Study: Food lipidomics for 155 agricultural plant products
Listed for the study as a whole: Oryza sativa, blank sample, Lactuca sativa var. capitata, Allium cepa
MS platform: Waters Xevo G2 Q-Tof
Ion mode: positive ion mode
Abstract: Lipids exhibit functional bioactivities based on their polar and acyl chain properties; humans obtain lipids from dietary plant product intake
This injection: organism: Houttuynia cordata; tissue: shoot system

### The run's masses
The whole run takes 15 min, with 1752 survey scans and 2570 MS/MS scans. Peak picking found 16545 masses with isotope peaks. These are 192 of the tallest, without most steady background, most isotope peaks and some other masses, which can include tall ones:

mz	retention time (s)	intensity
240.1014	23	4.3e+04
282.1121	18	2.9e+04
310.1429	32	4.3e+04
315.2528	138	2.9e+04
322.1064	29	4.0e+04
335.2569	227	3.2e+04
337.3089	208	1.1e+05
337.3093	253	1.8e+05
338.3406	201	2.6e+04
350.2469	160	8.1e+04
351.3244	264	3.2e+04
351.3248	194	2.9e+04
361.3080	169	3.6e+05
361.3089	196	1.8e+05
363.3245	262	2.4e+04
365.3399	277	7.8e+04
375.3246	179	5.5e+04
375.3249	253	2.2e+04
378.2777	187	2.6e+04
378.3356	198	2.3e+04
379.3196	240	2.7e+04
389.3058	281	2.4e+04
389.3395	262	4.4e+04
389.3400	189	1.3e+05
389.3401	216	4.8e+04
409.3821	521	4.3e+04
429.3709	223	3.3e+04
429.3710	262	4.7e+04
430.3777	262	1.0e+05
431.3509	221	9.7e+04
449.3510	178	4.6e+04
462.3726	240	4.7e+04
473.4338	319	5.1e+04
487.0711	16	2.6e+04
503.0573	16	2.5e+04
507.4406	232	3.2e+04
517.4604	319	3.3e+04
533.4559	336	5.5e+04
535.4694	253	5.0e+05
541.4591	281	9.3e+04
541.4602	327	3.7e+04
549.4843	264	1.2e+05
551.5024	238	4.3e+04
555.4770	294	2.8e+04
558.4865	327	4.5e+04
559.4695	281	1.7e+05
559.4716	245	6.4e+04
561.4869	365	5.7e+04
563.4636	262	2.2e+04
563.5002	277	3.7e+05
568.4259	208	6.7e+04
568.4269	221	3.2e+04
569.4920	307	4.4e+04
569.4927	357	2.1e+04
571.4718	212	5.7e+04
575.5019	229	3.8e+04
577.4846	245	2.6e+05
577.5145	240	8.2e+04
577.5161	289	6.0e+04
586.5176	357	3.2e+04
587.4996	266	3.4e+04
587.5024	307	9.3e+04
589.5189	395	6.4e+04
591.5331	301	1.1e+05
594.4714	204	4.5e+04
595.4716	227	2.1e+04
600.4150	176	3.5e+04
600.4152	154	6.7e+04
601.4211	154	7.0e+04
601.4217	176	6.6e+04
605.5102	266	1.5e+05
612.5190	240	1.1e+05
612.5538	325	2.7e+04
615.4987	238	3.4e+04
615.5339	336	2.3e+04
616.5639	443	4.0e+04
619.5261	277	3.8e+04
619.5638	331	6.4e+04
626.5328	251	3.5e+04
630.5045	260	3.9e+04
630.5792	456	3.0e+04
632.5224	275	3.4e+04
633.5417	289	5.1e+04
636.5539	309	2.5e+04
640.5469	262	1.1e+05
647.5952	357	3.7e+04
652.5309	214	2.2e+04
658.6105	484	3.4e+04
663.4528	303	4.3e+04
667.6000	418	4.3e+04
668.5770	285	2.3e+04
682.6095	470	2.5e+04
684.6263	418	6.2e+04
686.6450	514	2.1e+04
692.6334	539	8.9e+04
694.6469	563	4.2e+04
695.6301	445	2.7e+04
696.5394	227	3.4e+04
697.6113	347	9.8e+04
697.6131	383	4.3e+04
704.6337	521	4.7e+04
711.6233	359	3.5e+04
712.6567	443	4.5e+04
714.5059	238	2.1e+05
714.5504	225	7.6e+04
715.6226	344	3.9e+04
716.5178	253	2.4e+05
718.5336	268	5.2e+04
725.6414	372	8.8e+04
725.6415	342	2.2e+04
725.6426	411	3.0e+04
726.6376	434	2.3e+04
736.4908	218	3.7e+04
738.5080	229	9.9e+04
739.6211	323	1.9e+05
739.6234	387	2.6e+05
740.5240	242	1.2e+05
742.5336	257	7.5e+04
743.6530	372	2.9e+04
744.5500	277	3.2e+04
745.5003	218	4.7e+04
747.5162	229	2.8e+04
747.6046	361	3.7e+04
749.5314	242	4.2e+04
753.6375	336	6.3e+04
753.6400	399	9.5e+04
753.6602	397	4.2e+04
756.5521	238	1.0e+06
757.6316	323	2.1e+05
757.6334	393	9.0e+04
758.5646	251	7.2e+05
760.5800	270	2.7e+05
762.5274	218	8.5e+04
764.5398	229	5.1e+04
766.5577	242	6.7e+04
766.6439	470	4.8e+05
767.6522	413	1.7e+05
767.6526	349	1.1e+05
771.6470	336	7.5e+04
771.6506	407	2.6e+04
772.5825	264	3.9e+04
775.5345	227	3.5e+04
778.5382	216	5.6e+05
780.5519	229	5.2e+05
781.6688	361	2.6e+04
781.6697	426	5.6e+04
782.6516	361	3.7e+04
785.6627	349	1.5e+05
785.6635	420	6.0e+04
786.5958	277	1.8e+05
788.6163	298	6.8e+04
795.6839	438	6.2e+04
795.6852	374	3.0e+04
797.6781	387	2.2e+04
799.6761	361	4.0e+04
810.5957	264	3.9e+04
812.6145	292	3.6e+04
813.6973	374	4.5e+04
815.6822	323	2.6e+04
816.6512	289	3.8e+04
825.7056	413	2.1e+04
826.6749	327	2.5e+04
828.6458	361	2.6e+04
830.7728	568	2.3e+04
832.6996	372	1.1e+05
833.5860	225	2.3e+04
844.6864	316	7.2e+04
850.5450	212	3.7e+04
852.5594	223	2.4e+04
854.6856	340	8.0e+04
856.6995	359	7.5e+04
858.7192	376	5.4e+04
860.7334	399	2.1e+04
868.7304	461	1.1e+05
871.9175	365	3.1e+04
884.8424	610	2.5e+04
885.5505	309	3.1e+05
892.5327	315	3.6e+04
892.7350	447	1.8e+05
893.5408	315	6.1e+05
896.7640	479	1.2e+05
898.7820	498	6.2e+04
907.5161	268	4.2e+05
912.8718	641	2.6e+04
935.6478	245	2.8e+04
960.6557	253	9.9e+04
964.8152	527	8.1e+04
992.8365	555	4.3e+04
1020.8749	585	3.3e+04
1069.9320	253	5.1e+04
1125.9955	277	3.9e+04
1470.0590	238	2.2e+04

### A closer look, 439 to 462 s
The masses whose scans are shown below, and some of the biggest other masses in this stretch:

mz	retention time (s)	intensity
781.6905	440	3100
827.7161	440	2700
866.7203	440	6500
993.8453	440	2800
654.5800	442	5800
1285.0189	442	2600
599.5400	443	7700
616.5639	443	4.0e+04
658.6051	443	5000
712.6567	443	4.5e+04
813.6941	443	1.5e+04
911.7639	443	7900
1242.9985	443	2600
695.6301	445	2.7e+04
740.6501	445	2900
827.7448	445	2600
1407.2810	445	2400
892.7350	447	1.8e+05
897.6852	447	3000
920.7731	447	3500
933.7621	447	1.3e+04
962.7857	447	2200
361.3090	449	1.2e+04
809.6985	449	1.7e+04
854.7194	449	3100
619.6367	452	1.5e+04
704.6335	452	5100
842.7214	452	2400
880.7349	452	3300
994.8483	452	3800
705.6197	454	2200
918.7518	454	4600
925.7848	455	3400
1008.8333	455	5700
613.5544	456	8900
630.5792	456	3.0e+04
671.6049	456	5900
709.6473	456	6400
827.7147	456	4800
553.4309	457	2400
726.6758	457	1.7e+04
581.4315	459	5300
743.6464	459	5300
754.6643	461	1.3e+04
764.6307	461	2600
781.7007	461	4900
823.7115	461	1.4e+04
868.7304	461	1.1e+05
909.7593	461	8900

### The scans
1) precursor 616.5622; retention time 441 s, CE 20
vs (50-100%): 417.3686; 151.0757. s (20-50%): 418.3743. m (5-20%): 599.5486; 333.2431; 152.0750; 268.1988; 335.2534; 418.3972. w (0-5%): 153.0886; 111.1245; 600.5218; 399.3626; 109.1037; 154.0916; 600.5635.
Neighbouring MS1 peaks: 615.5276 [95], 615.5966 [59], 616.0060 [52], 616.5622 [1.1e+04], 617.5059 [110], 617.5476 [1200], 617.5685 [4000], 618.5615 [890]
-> Best ion formula, uncertain: C40H74NO3+. Another ion of the same compound would help confirm this.
Peak formulas, by exact mass: 417.3686 C28H49O2+; 333.2431 C21H33O3+; 151.0757 C9H11O2+

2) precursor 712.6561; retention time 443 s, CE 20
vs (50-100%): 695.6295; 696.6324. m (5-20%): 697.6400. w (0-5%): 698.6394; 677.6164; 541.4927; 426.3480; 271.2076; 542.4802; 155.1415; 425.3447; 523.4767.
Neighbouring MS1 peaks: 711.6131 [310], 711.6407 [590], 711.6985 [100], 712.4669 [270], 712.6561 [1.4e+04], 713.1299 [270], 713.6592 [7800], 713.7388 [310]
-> Tentative formulas, best first: C47H86NO3+ 0.87. Top candidate: [M+NH4]+ of C47H82O3. Assuming C47H86NO3+: assigned ions: 698.6394 C46H84NO3+, 696.6324 C46H82NO3+, 695.6295 C47H83O3+, 677.6164 C47H81O2+. Neutral losses: NH3 to 695.6295.

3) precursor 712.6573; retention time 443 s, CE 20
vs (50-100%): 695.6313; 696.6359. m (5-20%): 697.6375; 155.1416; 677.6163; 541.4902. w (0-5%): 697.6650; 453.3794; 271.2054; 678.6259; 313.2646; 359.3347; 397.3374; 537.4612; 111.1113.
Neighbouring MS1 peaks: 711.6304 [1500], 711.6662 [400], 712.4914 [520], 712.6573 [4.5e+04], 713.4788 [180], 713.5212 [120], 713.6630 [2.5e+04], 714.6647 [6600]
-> Tentative formulas, best first: C47H86NO3+ 0.86. Top candidate: [M+NH4]+ of C47H82O3. Assuming C47H86NO3+: fragments: 696.6359 C46H82NO3+, 695.6313 C47H83O3+, 677.6163 C47H81O2+, 155.1416 C10H19O+. Neutral losses: NH3 to 695.6313.

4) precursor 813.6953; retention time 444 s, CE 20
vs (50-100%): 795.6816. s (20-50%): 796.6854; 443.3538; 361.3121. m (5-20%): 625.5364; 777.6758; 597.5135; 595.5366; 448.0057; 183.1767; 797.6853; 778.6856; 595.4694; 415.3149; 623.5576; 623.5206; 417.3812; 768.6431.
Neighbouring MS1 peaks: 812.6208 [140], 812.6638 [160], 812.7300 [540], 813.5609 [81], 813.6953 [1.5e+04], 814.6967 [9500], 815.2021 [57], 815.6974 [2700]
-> Neutral losses: H2O to 795.6816, 2 H2O to 777.6758.

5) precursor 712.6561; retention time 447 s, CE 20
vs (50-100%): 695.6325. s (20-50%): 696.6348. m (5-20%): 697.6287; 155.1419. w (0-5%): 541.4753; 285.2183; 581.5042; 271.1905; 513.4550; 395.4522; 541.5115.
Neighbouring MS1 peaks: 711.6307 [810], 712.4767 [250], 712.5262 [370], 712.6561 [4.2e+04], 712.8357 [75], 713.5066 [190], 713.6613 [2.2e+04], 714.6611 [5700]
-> Tentative formulas, best first: C42H86N3O5+ 0.23. Neutral losses: NH3 to 695.6325.

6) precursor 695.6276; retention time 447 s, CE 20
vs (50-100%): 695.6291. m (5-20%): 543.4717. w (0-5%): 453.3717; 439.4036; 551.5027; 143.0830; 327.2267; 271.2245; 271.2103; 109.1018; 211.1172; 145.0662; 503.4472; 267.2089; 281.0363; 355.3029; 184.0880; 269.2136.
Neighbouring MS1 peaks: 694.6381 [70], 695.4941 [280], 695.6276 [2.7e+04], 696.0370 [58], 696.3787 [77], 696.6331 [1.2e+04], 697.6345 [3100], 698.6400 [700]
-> Tentative formulas, best first: C42H83N2O5+ 0.31. Low-mass fragments fit 109.1018 C8H13+.

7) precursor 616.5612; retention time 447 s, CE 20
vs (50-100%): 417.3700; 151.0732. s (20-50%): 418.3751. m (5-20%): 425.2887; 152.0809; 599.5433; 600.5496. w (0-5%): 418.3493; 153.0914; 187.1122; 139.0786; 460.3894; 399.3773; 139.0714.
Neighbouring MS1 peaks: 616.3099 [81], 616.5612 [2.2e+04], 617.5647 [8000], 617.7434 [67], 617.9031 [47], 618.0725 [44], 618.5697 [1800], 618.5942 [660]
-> Best ion formula, uncertain: C40H74NO3+. Another ion of the same compound would help confirm this.
Peak formulas, by exact mass: 599.5433 C40H71O3+ loss of NH3; 417.3700 C28H49O2+

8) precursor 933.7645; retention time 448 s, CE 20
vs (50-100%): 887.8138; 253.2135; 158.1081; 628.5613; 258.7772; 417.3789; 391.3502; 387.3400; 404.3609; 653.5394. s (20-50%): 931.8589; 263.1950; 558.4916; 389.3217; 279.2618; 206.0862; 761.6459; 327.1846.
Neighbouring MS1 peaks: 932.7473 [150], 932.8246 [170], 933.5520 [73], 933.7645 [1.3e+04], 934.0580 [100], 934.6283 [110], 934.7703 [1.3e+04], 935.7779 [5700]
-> Composition C59H101N2O6+; not identified further. Another ion of the same compound would help confirm this.
Peak formulas, by exact mass: 628.5613 C41H74NO3+; 558.4916 C36H64NO3+; 391.3502 C21H47N2O4+; 387.3400 C25H43N2O+; 327.1846 C23H23N2+; 263.1950 C12H27N2O4+; 253.2135 C16H29O2+

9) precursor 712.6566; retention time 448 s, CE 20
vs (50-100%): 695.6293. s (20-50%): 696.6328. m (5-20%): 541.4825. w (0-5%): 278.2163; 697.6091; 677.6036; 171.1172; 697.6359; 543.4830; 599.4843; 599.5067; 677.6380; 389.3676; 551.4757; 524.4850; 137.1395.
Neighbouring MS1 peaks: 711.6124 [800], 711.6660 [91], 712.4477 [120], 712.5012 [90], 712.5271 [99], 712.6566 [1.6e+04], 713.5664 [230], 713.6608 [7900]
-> Tentative formulas, best first: C47H86NO3+ 0.81. Top candidate: [M+NH4]+ of C47H82O3. Neutral losses: NH3 to 695.6293.

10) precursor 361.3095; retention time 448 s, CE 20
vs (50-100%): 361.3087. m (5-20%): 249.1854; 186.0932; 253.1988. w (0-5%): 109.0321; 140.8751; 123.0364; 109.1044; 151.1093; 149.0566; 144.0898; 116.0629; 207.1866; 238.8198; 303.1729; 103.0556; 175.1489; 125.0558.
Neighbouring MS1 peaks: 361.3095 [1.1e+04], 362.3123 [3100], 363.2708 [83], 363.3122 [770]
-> Best ion formula, uncertain: C24H41O2+.

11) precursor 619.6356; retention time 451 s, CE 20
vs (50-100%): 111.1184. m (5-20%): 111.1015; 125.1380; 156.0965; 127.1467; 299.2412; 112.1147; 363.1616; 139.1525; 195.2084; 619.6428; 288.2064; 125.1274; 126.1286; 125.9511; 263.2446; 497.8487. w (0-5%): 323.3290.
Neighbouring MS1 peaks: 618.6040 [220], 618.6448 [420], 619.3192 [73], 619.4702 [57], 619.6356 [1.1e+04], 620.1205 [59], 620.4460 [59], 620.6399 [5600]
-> Tentative formulas, best first: C42H83O2+ 0.27. Low-mass fragments fit 127.1467 C9H19+, 126.1286 C8H16N+, 111.1184 C8H15+.

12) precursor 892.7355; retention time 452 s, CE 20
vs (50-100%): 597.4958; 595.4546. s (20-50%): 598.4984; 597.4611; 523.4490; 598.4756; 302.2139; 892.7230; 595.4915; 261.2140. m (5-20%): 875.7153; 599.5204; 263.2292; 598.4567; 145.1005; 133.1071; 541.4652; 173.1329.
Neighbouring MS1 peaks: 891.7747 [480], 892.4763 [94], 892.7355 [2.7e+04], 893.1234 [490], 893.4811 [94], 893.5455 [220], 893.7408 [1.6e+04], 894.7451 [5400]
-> Composition C57H98NO6+; not identified further. Likely class: Glycerolipids.
Peak formulas, by exact mass: 875.7153 C57H95O6+ loss of NH3; 595.4915 C36H67O6+; 541.4652 C36H61O3+; 523.4490 C36H59O2+; 302.2139 C19H28NO2+; 173.1329 C13H17+; 145.1005 C11H13+

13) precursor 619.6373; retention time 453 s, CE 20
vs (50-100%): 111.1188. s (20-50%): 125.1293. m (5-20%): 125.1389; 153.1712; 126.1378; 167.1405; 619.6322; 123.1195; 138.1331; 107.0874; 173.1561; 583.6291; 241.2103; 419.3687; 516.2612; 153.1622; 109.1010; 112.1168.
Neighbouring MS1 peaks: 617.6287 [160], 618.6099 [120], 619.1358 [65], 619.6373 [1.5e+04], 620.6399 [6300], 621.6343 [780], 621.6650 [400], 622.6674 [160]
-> Low-mass fragments fit 153.1622 C11H21+, 107.0874 C8H11+.

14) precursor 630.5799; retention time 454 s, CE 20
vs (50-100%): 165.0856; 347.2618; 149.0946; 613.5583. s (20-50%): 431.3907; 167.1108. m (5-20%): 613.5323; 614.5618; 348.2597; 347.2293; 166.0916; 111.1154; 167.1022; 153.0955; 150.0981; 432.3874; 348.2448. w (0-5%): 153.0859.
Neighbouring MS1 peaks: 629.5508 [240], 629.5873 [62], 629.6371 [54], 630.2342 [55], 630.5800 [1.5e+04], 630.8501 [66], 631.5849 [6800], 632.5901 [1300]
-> Ion C41H76NO3+, likely [M+NH4]+ of C41H72O3; structure open. Another ion of the same compound would help confirm this.
Peak formulas, by exact mass: 613.5583 C41H73O3+ loss of NH3; 432.3874 C28H50NO2+; 431.3907 C29H51O2+; 347.2618 C22H35O3+; 149.0946 C10H13O+; 111.1154 C8H15+

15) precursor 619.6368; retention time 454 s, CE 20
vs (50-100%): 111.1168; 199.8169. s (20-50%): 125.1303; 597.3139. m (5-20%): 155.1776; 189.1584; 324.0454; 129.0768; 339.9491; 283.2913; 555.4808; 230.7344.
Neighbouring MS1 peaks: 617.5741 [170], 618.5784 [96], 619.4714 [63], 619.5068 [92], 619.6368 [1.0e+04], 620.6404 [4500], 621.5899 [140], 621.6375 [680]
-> Low-mass fragments fit 155.1776 C11H23+, 111.1168 C8H15+.

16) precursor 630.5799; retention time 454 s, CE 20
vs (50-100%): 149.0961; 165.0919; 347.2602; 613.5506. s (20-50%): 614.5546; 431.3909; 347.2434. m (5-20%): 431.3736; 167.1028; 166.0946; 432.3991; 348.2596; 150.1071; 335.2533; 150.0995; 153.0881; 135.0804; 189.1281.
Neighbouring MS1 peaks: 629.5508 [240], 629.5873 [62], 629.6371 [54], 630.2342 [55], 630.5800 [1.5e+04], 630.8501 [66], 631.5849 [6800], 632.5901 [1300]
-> Composition C41H76NO3+; not identified further.
Peak formulas, by exact mass: 614.5546 C40H72NO3+ loss of CH4; 613.5506 C41H73O3+ loss of NH3; 431.3909 C29H51O2+; 347.2602 C22H35O3+; 189.1281 C13H17O+; 165.0919 C10H13O2+; 149.0961 C10H13O+; 135.0804 C9H11O+

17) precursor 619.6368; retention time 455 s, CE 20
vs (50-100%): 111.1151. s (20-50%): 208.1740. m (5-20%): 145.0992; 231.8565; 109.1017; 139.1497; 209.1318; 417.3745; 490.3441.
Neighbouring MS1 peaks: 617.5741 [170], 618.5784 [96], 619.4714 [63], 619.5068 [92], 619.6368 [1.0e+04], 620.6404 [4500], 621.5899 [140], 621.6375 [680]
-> Tentative formulas, best first: C42H83O2+ 0.75. Top candidate: [M+H]+ of C42H82O2. Assuming C42H83O2+: fragment formulas: 139.1497 C10H19+, 111.1151 C8H15+, 109.1017 C8H13+.

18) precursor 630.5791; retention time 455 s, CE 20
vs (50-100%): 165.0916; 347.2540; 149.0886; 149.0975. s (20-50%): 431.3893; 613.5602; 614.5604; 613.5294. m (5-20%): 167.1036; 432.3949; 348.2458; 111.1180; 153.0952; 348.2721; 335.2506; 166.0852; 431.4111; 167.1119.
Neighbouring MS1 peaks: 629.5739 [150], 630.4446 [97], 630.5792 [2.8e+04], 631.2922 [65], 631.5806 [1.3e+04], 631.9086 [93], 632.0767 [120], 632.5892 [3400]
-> Ion C41H76NO3+, likely [M+NH4]+ of C41H72O3; structure open.
Peak formulas, by exact mass: 613.5602 C41H73O3+ loss of NH3; 431.3893 C29H51O2+; 347.2540 C22H35O3+; 166.0852 C9H12NO2+; 165.0916 C10H13O2+; 149.0975 C10H13O+; 111.1180 C8H15+
Possible structures for C41H72O3 [M+NH4]+ (probability): CCCCCCCCCCCC(=O)Oc1c(C)c(C)c2c(c1C)CCC(C)(CCCC(C)CCCC(C)CCCC(C)C)O2 (25%); CCCCCCCCCCCCCCCCC1(C)CCc2c(C)c(OC(=O)CCCCCCCCCCC)c(C)c(C)c2O1 (9%); not listed (66%)

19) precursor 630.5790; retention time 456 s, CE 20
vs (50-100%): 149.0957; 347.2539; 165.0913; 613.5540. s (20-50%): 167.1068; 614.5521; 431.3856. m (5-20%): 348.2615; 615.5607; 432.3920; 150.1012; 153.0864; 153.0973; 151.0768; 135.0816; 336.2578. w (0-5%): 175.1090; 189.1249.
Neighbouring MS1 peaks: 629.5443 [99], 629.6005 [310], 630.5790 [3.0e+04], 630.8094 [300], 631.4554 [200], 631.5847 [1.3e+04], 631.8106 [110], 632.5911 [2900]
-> Composition C41H76NO3+; not identified further.
Peak formulas, by exact mass: 614.5521 C40H72NO3+ loss of CH4; 613.5540 C41H73O3+ loss of NH3; 431.3856 C29H51O2+; 167.1068 C10H15O2+; 165.0913 C10H13O2+; 151.0768 C9H11O2+; 149.0957 C10H13O+; 135.0816 C9H11O+

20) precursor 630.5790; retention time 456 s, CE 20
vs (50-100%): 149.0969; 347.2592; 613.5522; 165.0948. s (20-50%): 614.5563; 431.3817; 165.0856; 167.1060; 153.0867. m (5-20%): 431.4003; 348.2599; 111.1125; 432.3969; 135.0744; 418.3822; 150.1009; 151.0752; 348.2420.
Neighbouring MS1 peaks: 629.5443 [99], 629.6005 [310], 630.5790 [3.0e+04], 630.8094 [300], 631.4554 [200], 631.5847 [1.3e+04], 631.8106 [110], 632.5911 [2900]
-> Composition C41H76NO3+; not identified further.
Peak formulas, by exact mass: 614.5563 C40H72NO3+ loss of CH4; 613.5522 C41H73O3+ loss of NH3; 347.2592 C22H35O3+; 167.1060 C10H15O2+; 151.0752 C9H11O2+; 149.0969 C10H13O+

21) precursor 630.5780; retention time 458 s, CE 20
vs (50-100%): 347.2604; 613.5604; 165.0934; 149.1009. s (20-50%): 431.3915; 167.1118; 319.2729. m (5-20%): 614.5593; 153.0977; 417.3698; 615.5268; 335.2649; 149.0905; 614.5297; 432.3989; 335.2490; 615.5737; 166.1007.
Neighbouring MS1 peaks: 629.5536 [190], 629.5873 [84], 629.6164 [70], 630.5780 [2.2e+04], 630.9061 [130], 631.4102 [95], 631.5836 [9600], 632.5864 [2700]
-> Ion C41H76NO3+, likely [M+NH4]+ of C41H72O3; structure open. Another ion of the same compound would help confirm this.
Peak formulas, by exact mass: 613.5604 C41H73O3+ loss of NH3; 431.3915 C29H51O2+; 417.3698 C28H49O2+; 347.2604 C22H35O3+

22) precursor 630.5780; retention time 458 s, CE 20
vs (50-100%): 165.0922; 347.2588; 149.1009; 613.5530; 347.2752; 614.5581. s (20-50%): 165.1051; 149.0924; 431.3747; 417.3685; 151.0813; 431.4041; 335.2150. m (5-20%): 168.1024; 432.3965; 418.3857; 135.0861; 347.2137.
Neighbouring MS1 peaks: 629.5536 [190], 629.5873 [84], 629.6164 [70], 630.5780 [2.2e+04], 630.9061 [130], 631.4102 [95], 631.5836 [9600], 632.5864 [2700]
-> Best ion formula, uncertain: C41H76NO3+. Another ion of the same compound would help confirm this.
Peak formulas, by exact mass: 614.5581 C40H72NO3+ loss of CH4; 613.5530 C41H73O3+ loss of NH3; 417.3685 C28H49O2+; 347.2588 C22H35O3+; 168.1024 C9H14NO2+; 165.0922 C10H13O2+

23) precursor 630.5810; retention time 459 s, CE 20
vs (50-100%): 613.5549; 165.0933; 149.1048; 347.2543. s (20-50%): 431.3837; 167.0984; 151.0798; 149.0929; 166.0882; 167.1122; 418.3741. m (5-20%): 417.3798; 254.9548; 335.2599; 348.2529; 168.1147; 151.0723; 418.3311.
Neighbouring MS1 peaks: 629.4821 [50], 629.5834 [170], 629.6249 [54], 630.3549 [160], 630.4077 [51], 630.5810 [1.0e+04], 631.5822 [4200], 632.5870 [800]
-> Best ion formula, uncertain: C41H76NO3+.
Peak formulas, by exact mass: 613.5549 C41H73O3+ loss of NH3; 431.3837 C29H51O2+; 418.3311 C26H44NO3+; 348.2529 C21H34NO3+; 347.2543 C22H35O3+; 335.2599 C21H35O3+; 166.0882 C9H12NO2+

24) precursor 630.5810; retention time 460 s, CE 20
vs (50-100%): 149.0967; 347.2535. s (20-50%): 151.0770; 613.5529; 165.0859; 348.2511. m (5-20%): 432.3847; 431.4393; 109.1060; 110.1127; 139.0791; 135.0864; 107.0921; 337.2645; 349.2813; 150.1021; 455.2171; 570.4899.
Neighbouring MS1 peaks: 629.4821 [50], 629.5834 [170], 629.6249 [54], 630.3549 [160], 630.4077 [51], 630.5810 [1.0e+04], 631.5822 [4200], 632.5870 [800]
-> Best ion formula, uncertain: C41H76NO3+. Another ion of the same compound would help confirm this.
Peak formulas, by exact mass: 613.5529 C41H73O3+ loss of NH3; 432.3847 C28H50NO2+; 348.2511 C21H34NO3+; 151.0770 C9H11O2+; 149.0967 C10H13O+

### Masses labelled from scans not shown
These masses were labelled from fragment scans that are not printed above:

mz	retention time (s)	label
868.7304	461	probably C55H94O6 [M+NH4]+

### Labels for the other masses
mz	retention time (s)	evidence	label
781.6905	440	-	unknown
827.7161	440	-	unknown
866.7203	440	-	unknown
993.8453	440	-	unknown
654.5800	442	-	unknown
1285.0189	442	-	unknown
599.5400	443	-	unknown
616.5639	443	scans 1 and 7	tentatively C40H74NO3+
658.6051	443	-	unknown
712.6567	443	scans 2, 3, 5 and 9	unknown
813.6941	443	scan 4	unknown
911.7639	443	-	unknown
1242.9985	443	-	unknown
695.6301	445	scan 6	unknown
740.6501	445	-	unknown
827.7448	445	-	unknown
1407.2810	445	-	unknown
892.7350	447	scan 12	C57H98NO6+
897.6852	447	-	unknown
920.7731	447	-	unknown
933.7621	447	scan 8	probably C59H101N2O6+
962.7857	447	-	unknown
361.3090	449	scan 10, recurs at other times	tentatively C24H41O2+ (perhaps background, or a peak's tail)
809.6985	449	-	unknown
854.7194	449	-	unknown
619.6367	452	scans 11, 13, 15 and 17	unknown
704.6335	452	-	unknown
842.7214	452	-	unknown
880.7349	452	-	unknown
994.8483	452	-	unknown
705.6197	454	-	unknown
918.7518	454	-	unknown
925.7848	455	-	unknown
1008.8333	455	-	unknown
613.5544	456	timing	probably [M+H]+ of the molecule that gives 630.5792 (C41H72O3)
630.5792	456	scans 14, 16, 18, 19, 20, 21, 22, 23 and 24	probably C41H72O3 [M+NH4]+
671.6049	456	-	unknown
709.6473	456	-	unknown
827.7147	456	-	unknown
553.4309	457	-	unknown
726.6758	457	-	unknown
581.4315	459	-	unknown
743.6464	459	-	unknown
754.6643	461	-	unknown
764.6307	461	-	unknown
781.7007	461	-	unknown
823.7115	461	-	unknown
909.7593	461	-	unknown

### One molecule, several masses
- At 456 s, 2 masses probably come from one molecule, C41H72O3: 630.5792 [M+NH4]+ and 613.5544 [M+H]+.